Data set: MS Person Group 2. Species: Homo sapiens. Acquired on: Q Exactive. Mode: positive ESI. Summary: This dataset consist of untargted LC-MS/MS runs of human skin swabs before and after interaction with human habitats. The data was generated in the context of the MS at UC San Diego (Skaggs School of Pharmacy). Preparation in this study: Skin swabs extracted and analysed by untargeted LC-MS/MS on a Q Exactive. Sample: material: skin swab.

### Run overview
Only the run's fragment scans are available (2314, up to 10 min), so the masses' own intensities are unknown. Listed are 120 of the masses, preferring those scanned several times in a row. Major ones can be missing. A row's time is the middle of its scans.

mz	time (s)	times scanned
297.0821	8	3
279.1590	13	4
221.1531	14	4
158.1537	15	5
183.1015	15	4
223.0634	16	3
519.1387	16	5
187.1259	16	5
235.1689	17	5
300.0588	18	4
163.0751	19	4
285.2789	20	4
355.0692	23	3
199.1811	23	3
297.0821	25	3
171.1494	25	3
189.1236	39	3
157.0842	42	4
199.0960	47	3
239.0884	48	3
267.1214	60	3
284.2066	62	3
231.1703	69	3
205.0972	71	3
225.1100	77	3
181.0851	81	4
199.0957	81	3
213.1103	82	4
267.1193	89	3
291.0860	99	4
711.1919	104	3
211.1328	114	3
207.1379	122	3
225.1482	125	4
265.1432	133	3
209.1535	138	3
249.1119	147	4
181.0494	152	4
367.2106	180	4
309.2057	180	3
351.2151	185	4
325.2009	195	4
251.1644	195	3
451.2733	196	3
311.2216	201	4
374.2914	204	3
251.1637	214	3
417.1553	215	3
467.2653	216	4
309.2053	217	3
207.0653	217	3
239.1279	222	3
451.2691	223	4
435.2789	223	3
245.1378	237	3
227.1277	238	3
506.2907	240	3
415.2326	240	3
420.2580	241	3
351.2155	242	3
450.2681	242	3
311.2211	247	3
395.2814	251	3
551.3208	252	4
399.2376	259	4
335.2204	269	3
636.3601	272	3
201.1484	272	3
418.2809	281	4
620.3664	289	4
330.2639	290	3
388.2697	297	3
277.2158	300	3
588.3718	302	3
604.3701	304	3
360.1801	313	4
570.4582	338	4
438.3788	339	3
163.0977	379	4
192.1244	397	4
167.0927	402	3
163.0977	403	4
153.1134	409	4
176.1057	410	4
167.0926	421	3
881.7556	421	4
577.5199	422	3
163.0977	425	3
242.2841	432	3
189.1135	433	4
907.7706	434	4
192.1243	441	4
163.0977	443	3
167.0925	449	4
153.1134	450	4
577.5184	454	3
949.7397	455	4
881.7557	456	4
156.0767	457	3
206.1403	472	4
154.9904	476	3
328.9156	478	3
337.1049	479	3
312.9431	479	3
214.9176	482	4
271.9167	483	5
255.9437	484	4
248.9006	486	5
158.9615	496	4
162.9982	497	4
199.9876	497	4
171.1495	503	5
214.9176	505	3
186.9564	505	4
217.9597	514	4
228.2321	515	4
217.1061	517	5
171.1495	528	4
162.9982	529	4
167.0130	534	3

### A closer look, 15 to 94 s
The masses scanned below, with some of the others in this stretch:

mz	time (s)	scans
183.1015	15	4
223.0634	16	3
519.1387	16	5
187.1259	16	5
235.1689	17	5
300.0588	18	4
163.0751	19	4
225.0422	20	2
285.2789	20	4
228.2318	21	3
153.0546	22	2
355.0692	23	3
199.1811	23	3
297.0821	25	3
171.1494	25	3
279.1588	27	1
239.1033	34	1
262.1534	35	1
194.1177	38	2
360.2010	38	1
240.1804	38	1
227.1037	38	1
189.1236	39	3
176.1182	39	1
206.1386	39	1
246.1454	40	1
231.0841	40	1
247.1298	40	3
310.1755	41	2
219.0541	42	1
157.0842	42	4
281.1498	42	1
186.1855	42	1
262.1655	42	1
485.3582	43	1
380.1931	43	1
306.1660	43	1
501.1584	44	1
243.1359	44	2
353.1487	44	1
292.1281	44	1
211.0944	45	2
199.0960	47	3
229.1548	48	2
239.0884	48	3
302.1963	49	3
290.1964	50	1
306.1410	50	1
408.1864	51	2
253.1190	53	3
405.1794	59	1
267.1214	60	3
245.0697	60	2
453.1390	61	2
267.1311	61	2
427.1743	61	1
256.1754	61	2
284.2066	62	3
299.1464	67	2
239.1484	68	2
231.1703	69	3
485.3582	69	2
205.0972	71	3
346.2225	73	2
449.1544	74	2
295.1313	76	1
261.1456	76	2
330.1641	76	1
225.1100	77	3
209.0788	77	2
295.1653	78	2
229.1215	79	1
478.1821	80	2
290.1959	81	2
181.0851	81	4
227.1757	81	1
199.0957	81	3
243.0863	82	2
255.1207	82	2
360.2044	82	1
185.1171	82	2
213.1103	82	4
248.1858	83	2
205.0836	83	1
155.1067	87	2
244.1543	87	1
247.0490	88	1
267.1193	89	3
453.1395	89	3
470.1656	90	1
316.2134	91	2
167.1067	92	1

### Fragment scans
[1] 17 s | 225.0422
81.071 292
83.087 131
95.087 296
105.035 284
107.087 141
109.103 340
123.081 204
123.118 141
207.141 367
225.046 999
No formula scored well. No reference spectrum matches.

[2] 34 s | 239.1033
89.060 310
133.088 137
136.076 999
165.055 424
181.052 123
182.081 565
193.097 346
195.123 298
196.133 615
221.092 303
Neutral losses: H2O to 221.092, CH2O2 to 193.097. Fragments with one fitting formula: 136.076 C8H10NO+, 89.060 C4H9O2+. Commonly read as 136.076 (tyrosine immonium), 89.060 (polyethylene glycol unit), though other structures fit. No formula scored well. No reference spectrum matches.

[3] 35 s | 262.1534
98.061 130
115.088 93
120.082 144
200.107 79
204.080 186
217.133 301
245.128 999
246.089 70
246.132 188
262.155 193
Neutral losses: NH3 to 245.128, CH3NO to 217.133. Fragments with one fitting formula: 98.061 C5H8NO+. No formula scored well. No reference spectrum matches.

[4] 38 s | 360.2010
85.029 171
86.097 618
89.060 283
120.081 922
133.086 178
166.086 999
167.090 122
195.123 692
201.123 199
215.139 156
Fragments with one fitting formula: 133.086 C6H13O3+, 120.081 C8H10N+, 89.060 C4H9O2+, 86.097 C5H12N+, 85.029 C4H5O2+. Commonly read as 133.086 (polyethylene glycol unit), 120.081 (phenylalanine immonium), 89.060 (polyethylene glycol unit), though other structures fit. Tentative formulas, best first: C17H30NO7+, score 0.69. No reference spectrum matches.

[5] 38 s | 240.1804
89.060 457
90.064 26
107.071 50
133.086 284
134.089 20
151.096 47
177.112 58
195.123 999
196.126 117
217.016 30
Neutral losses: C2H7N to 195.123. Likely 3,6,9,12-Tetraoxatetradecan-1-ol, CCOCCOCCOCCOCCO (C10H22O5, [M+NH4]+). (p = 0.73). Class: Organooxygen compounds.
Candidates for C10H22O5 [M+NH4]+, with the chance of each: 3,6,9,12-Tetraoxatetradecan-1-ol, CCOCCOCCOCCOCCO: 73%; none of these: 27%

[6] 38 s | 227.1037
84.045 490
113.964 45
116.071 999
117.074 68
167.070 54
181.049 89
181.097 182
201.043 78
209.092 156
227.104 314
C10H15N2O4+; most likely C10H14N2O4 as [M+H]+. No structure assigned. (p = 0.71) Class: Carboxylic acids and derivatives. This scan alone may not settle the call.

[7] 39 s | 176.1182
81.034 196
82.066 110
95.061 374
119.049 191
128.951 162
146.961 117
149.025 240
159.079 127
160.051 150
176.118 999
Peaks explained: 95.061 C5H7N2+, 82.066 C5H8N+. Tentative composition C10H14N3+.

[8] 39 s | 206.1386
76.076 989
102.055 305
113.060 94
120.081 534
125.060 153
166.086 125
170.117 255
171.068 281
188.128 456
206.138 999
Neutral losses: H2O to 188.128, 2 H2O to 170.117. Fragments: 188.128 C9H18NO3+, 170.117 C9H16NO2+, 125.060 C7H9O2+, 120.081 C8H10N+, 102.055 C4H8NO2+, 76.076 C3H10NO+. Likely Dexpanthenol, CC(C)(CO)C(O)C(=O)NCCCO (C9H19NO4, [M+H]+). (p = 0.79).
Candidates for C9H19NO4 [M+H]+, with the chance of each: Dexpanthenol, CC(C)(CO)C(O)C(=O)NCCCO: 79%; none of these: 21%

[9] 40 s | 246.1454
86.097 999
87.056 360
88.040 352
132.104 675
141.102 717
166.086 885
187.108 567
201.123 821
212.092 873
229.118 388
Neutral losses: NH3 to 229.118, CH3NO to 201.123. C10H20N3O4+; most likely C10H19N3O4 as [M+H]+. No structure assigned. (p = 0.97).
Candidates for C10H19N3O4 [M+H]+, with the chance of each: Asn-Leu, CC(C)CC(NC(=O)C(N)CC(N)=O)C(=O)O: 12%; Asparaginyl-Isoleucine, CCC(C)C(NC(=O)C(N)CC(N)=O)C(=O)O: 4%; none of these: 84%

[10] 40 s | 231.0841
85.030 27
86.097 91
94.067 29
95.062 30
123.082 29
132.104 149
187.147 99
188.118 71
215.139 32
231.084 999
No formula scored well. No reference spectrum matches.

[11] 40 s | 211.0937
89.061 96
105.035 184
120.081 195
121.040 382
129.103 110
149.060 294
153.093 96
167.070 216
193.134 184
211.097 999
Fragments with one fitting formula: 120.081 C8H10N+. Commonly read as 120.081 (phenylalanine immonium), though other structures fit. No formula scored well. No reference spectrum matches.

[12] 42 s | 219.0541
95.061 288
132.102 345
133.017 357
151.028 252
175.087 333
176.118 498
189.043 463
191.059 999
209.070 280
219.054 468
Neutral losses: CO to 191.059, CH2O to 189.043. Fragments with one fitting formula: 95.061 C5H7N2+. No formula scored well. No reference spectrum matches.

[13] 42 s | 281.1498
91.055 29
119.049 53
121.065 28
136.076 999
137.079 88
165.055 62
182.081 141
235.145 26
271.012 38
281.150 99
C14H21N2O4+; most likely C14H20N2O4 as [M+H]+. No structure assigned. (p = 0.97). Class: Carboxylic acids and derivatives.
Candidates for C14H20N2O4 [M+H]+, with the chance of each: Val-Tyr, CC(C)C(N)C(=O)NC(Cc1ccc(O)cc1)C(=O)O: 13%; 2-(5-aminopentanoylamino)-3-(4-hydroxyphenyl)propanoic acid, NCCCCC(=O)NC(Cc1ccc(O)cc1)C(=O)O: 9%; Tyrosyl-Valine, CC(C)C(NC(=O)C(N)Cc1ccc(O)cc1)C(=O)O: 6%; none of these: 72%

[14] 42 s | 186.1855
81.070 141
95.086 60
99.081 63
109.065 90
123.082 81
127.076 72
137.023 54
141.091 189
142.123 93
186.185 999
Tentative composition C11H24NO+. This spectrum alone may not be enough to confirm it.

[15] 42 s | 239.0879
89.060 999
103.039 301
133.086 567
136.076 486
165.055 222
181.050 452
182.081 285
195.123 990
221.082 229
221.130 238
Fragments with one fitting formula: 133.086 C6H13O3+, 103.039 C4H7O3+, 89.060 C4H9O2+. Commonly read as 133.086 (polyethylene glycol unit), 89.060 (polyethylene glycol unit), though other structures fit. No formula scored well. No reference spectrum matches.

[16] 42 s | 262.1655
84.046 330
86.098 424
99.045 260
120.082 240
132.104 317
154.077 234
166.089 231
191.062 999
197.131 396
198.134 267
Tentative composition C12H24NO5+. This scan alone may not settle the call. Some main peaks are unassigned, so the spectrum may be mixed.

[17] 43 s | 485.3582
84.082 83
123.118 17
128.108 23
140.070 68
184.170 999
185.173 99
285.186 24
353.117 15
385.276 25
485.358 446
The ion is C26H49N2O6+. This scan alone may not settle the call. (p = 0.97)

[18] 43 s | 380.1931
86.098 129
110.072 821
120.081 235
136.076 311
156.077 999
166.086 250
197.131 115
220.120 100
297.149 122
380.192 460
Tentative composition C17H26N5O5+. (p = 0.61).
Candidates for C17H25N5O5 [M+H]+, with the chance of each: CCC(C)C(NC(=O)C1CCC(=O)N1)C(=O)NC(Cc1cnc[nH]1)C(=O)O (in silico): 12%; none of these: 88%

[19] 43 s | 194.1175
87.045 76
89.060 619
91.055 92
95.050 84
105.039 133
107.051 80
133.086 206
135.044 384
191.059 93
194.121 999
Neutral losses: C3H9N to 135.044. Fragments with one fitting formula: 95.050 C6H7O+, 91.055 C7H7+, 89.060 C4H9O2+, 87.045 C4H7O2+. Commonly read as 89.060 (polyethylene glycol unit), though other structures fit. No formula scored well. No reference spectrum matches.

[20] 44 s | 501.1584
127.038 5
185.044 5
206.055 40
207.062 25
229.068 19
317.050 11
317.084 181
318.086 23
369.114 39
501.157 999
Assigned ions: 369.114 C15H22NaO9+, 317.084 C11H18NaO9+, 229.068 C8H14NaO6+, 207.062 C9H12NaO4+. Tentatively COc1cc(OC)c(OC2OC(COC3OCC(O)(CO)C3O)C(O)C(O)C2O)c(OC)c1 or a related isomer (C20H30O13, [M+Na]+). (p = 0.51) Class: Organooxygen compounds.

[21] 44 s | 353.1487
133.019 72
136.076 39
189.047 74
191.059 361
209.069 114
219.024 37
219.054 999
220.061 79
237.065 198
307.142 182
Tentatively Phenylalanine, NC(Cc1ccccc1)C(=O)O (C9H11NO2, [2M+Na]+). Another ion of the same compound would help confirm this. (p = 0.67)

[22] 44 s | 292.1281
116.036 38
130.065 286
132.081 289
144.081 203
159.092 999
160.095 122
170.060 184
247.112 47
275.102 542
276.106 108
Neutral losses: NH3 to 275.102. Likely Trp-Ser, NC(Cc1c[nH]c2ccccc12)C(=O)NC(CO)C(=O)O or a close isomer (C14H17N3O4, [M+H]+). (p = 0.73) Class: Carboxylic acids and derivatives.

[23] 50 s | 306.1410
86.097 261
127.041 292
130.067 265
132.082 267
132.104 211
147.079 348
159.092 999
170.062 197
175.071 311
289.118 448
Fragments with one fitting formula: 86.097 C5H12N+. Commonly read as 86.097 (leucine or isoleucine immonium), though other structures fit. No formula scored well. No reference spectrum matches.

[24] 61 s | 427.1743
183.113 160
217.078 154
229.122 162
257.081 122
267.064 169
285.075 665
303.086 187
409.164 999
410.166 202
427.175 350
Neutral losses: H2O to 409.164. No formula scored well. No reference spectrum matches.

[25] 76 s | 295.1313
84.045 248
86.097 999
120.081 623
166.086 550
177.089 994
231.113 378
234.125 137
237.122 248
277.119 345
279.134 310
Fragments with one fitting formula: 120.081 C8H10N+, 86.097 C5H12N+, 84.045 C4H6NO+. Commonly read as 120.081 (phenylalanine immonium), 86.097 (leucine or isoleucine immonium), 84.045 (glutamate or glutamine fragment), though other structures fit. No formula scored well. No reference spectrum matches.

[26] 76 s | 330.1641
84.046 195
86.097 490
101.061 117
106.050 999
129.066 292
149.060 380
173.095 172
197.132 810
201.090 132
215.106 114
Fragments with one fitting formula: 129.066 C5H9N2O2+, 106.050 C3H8NO3+, 86.097 C5H12N+. Commonly read as 86.097 (leucine or isoleucine immonium), though other structures fit. No formula scored well. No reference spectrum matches.

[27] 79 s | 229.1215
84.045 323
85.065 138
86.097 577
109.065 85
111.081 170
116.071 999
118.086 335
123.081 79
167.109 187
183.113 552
Fragments with one fitting formula: 111.081 C7H11O+, 109.065 C7H9O+, 86.097 C5H12N+, 85.065 C5H9O+. Commonly read as 86.097 (leucine or isoleucine immonium), though other structures fit. No formula scored well. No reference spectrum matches.

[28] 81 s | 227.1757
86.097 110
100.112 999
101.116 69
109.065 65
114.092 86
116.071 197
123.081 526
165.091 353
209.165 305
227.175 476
Neutral losses: H2O to 209.165. Fragments: 209.165 C12H21N2O+, 116.071 C5H10NO2+, 100.112 C6H14N+, 86.097 C5H12N+. C12H23N2O2+; most likely C12H22N2O2 as [M+H]+. No structure assigned. (p = 0.78).
Candidates for C12H22N2O2 [M+H]+, with the chance of each: 1,8-diazacyclotetradecane-2,7-dione, O=C1CCCCC(=O)NCCCCCCN1: 36%; none of these: 64%

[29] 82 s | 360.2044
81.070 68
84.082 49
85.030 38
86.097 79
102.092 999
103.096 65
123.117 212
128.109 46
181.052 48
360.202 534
Fragments with one fitting formula: 123.117 C9H15+, 102.092 C5H12NO+, 86.097 C5H12N+, 81.070 C6H9+. Tentative formulas, best first: C16H31N3O4P+, score 0.19. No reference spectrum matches.

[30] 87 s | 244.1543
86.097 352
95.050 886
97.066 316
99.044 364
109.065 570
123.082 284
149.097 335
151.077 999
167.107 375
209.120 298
Fragments: 167.107 C10H15O2+, 109.065 C7H9O+, 95.050 C6H7O+. The ion is C12H22NO4+.

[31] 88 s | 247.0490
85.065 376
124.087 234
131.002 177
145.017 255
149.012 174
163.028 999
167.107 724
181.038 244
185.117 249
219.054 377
Neutral losses: CO to 219.054. Fragments with one fitting formula: 124.087 C6H10N3+, 85.065 C5H9O+. No formula scored well. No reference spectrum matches.

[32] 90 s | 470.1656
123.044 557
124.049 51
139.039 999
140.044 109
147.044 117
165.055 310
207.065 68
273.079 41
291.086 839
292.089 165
Tentatively Catechin 7-O-glucopyranoside, OCC1OC(Oc2cc(O)c3c(c2)OC(c2ccc(O)c(O)c2)C(O)C3)C(O)C(O)C1O or a related isomer (C21H24O11, [M+NH4]+). (p = 0.53).
Candidates for C21H24O11 [M+NH4]+, with the chance of each: Catechin 7-O-glucopyranoside, OCC1OC(Oc2cc(O)c3c(c2)OC(c2ccc(O)c(O)c2)C(O)C3)C(O)C(O)C1O: 38%; Catechin 3-O-glucose, OCC1OC(OC2Cc3c(O)cc(O)cc3OC2c2ccc(O)c(O)c2)C(O)C(O)C1O: 11%; Catechin-5-O-glucoside, OCC1OC(Oc2cc(O)cc3c2CC(O)C(c2ccc(O)c(O)c2)O3)C(O)C(O)C1O: 10%; Catechin 3'-glucoside, OCC1OC(Oc2cc(C3Oc4cc(O)cc(O)c4CC3O)ccc2O)C(O)C(O)C1O: 4%; Catechin 4'-O-glucopyranoside, OCC1OC(Oc2ccc(C3Oc4cc(O)cc(O)c4CC3O)cc2O)C(O)C(O)C1O: 4%; none of these: 33%

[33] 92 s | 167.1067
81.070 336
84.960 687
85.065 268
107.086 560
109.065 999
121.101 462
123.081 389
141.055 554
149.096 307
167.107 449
Neutral losses: H2O to 149.096, CH2O2 to 121.101, C2H4O2 to 107.086. Fragments with one fitting formula: 149.096 C10H13O+, 121.101 C9H13+, 109.065 C7H9O+, 107.086 C8H11+, 81.070 C6H9+. No formula scored well. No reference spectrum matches.

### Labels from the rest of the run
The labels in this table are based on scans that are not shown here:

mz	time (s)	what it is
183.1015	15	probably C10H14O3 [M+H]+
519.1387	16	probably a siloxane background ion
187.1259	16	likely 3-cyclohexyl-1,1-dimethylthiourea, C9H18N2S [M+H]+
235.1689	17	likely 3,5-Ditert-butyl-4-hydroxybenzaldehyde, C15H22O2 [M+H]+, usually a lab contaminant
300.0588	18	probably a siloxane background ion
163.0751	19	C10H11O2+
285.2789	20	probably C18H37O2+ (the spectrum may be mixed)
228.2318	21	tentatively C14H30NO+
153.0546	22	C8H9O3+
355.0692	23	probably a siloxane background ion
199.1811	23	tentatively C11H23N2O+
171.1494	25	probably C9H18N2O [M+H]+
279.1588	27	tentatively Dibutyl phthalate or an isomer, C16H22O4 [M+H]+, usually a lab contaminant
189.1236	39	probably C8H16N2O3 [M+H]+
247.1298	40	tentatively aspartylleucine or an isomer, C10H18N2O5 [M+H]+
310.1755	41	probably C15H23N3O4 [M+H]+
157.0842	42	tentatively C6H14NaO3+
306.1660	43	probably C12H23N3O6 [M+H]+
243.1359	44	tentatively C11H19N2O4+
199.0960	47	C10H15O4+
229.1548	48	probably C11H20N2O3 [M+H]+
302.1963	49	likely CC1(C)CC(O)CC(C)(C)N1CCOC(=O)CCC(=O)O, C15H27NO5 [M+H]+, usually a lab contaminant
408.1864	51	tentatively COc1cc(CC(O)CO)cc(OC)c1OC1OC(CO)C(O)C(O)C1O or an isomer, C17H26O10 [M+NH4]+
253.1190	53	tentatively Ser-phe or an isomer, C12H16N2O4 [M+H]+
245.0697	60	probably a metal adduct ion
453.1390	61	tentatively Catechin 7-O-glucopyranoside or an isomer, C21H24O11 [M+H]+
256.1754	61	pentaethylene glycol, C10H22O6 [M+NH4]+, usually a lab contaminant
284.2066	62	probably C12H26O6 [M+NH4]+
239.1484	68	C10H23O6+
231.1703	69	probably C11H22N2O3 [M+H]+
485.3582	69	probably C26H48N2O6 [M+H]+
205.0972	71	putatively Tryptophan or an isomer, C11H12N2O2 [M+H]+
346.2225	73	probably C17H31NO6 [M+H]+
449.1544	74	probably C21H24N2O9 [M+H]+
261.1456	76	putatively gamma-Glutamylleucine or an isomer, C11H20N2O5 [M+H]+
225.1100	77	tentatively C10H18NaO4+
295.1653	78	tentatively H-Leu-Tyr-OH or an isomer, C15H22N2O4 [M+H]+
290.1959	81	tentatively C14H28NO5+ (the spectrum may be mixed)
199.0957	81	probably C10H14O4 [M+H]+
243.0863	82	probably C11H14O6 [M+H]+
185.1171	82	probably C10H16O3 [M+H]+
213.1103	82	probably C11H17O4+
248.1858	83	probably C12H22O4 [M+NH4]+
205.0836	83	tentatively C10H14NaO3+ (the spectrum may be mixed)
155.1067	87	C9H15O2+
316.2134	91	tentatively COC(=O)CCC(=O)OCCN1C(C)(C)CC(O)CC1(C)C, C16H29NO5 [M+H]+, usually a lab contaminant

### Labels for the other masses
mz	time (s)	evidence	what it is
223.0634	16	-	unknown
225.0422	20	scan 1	unknown
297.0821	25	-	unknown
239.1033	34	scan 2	unknown
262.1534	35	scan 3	unknown
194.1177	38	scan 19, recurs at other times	unknown (perhaps background, or a peak's tail)
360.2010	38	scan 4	unknown
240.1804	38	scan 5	likely 3,6,9,12-Tetraoxatetradecan-1-ol, C10H22O5 [M+NH4]+, usually a lab contaminant
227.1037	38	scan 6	probably C10H14N2O4 [M+H]+
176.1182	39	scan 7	tentatively C10H14N3+
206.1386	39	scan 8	likely Dexpanthenol, C9H19NO4 [M+H]+
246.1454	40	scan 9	probably C10H19N3O4 [M+H]+
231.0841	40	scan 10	unknown
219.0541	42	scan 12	unknown
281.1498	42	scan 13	probably C14H20N2O4 [M+H]+
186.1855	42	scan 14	tentatively C11H24NO+
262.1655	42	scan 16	tentatively C12H24NO5+ (the spectrum may be mixed)
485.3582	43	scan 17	probably C26H49N2O6+
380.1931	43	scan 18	tentatively C17H26N5O5+
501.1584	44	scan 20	tentatively COc1cc(OC)c(OC2OC(COC3OCC(O)(CO)C3O)C(O)C(O)C2O)c(OC)c1 or an isomer, C20H30O13 [M+Na]+
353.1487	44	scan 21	tentatively Phenylalanine, C9H11NO2 [2M+Na]+
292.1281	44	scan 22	likely Trp-Ser or an isomer, C14H17N3O4 [M+H]+
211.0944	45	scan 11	unknown
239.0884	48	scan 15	unknown
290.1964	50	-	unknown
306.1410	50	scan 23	unknown
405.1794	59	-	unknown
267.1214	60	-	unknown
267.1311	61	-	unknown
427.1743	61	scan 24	unknown
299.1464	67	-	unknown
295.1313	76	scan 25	unknown
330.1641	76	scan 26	unknown
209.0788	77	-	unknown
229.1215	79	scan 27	unknown
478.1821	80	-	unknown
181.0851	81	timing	probably [M+H-H2O]+ of the molecule that gives 199.0957 (C10H14O4)
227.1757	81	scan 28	probably C12H22N2O2 [M+H]+
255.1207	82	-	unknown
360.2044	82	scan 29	unknown
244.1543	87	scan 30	probably C12H22NO4+
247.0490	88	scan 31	unknown
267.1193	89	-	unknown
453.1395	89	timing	probably [M+H]+ of the molecule that gives 470.1656 (tentatively Catechin 7-O-glucopyranoside or an isomer)
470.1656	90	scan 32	tentatively Catechin 7-O-glucopyranoside or an isomer, C21H24O11 [M+NH4]+
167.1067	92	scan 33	unknown

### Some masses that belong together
- At 81 s, 2 masses probably come from one molecule, C10H14O4: 199.0957 [M+H]+ and 181.0851 [M+H-H2O]+.
- At 90 s, 2 masses probably come from one molecule, tentatively Catechin 7-O-glucopyranoside or an isomer (C21H24O11): 470.1656 [M+NH4]+ and 453.1395 [M+H]+.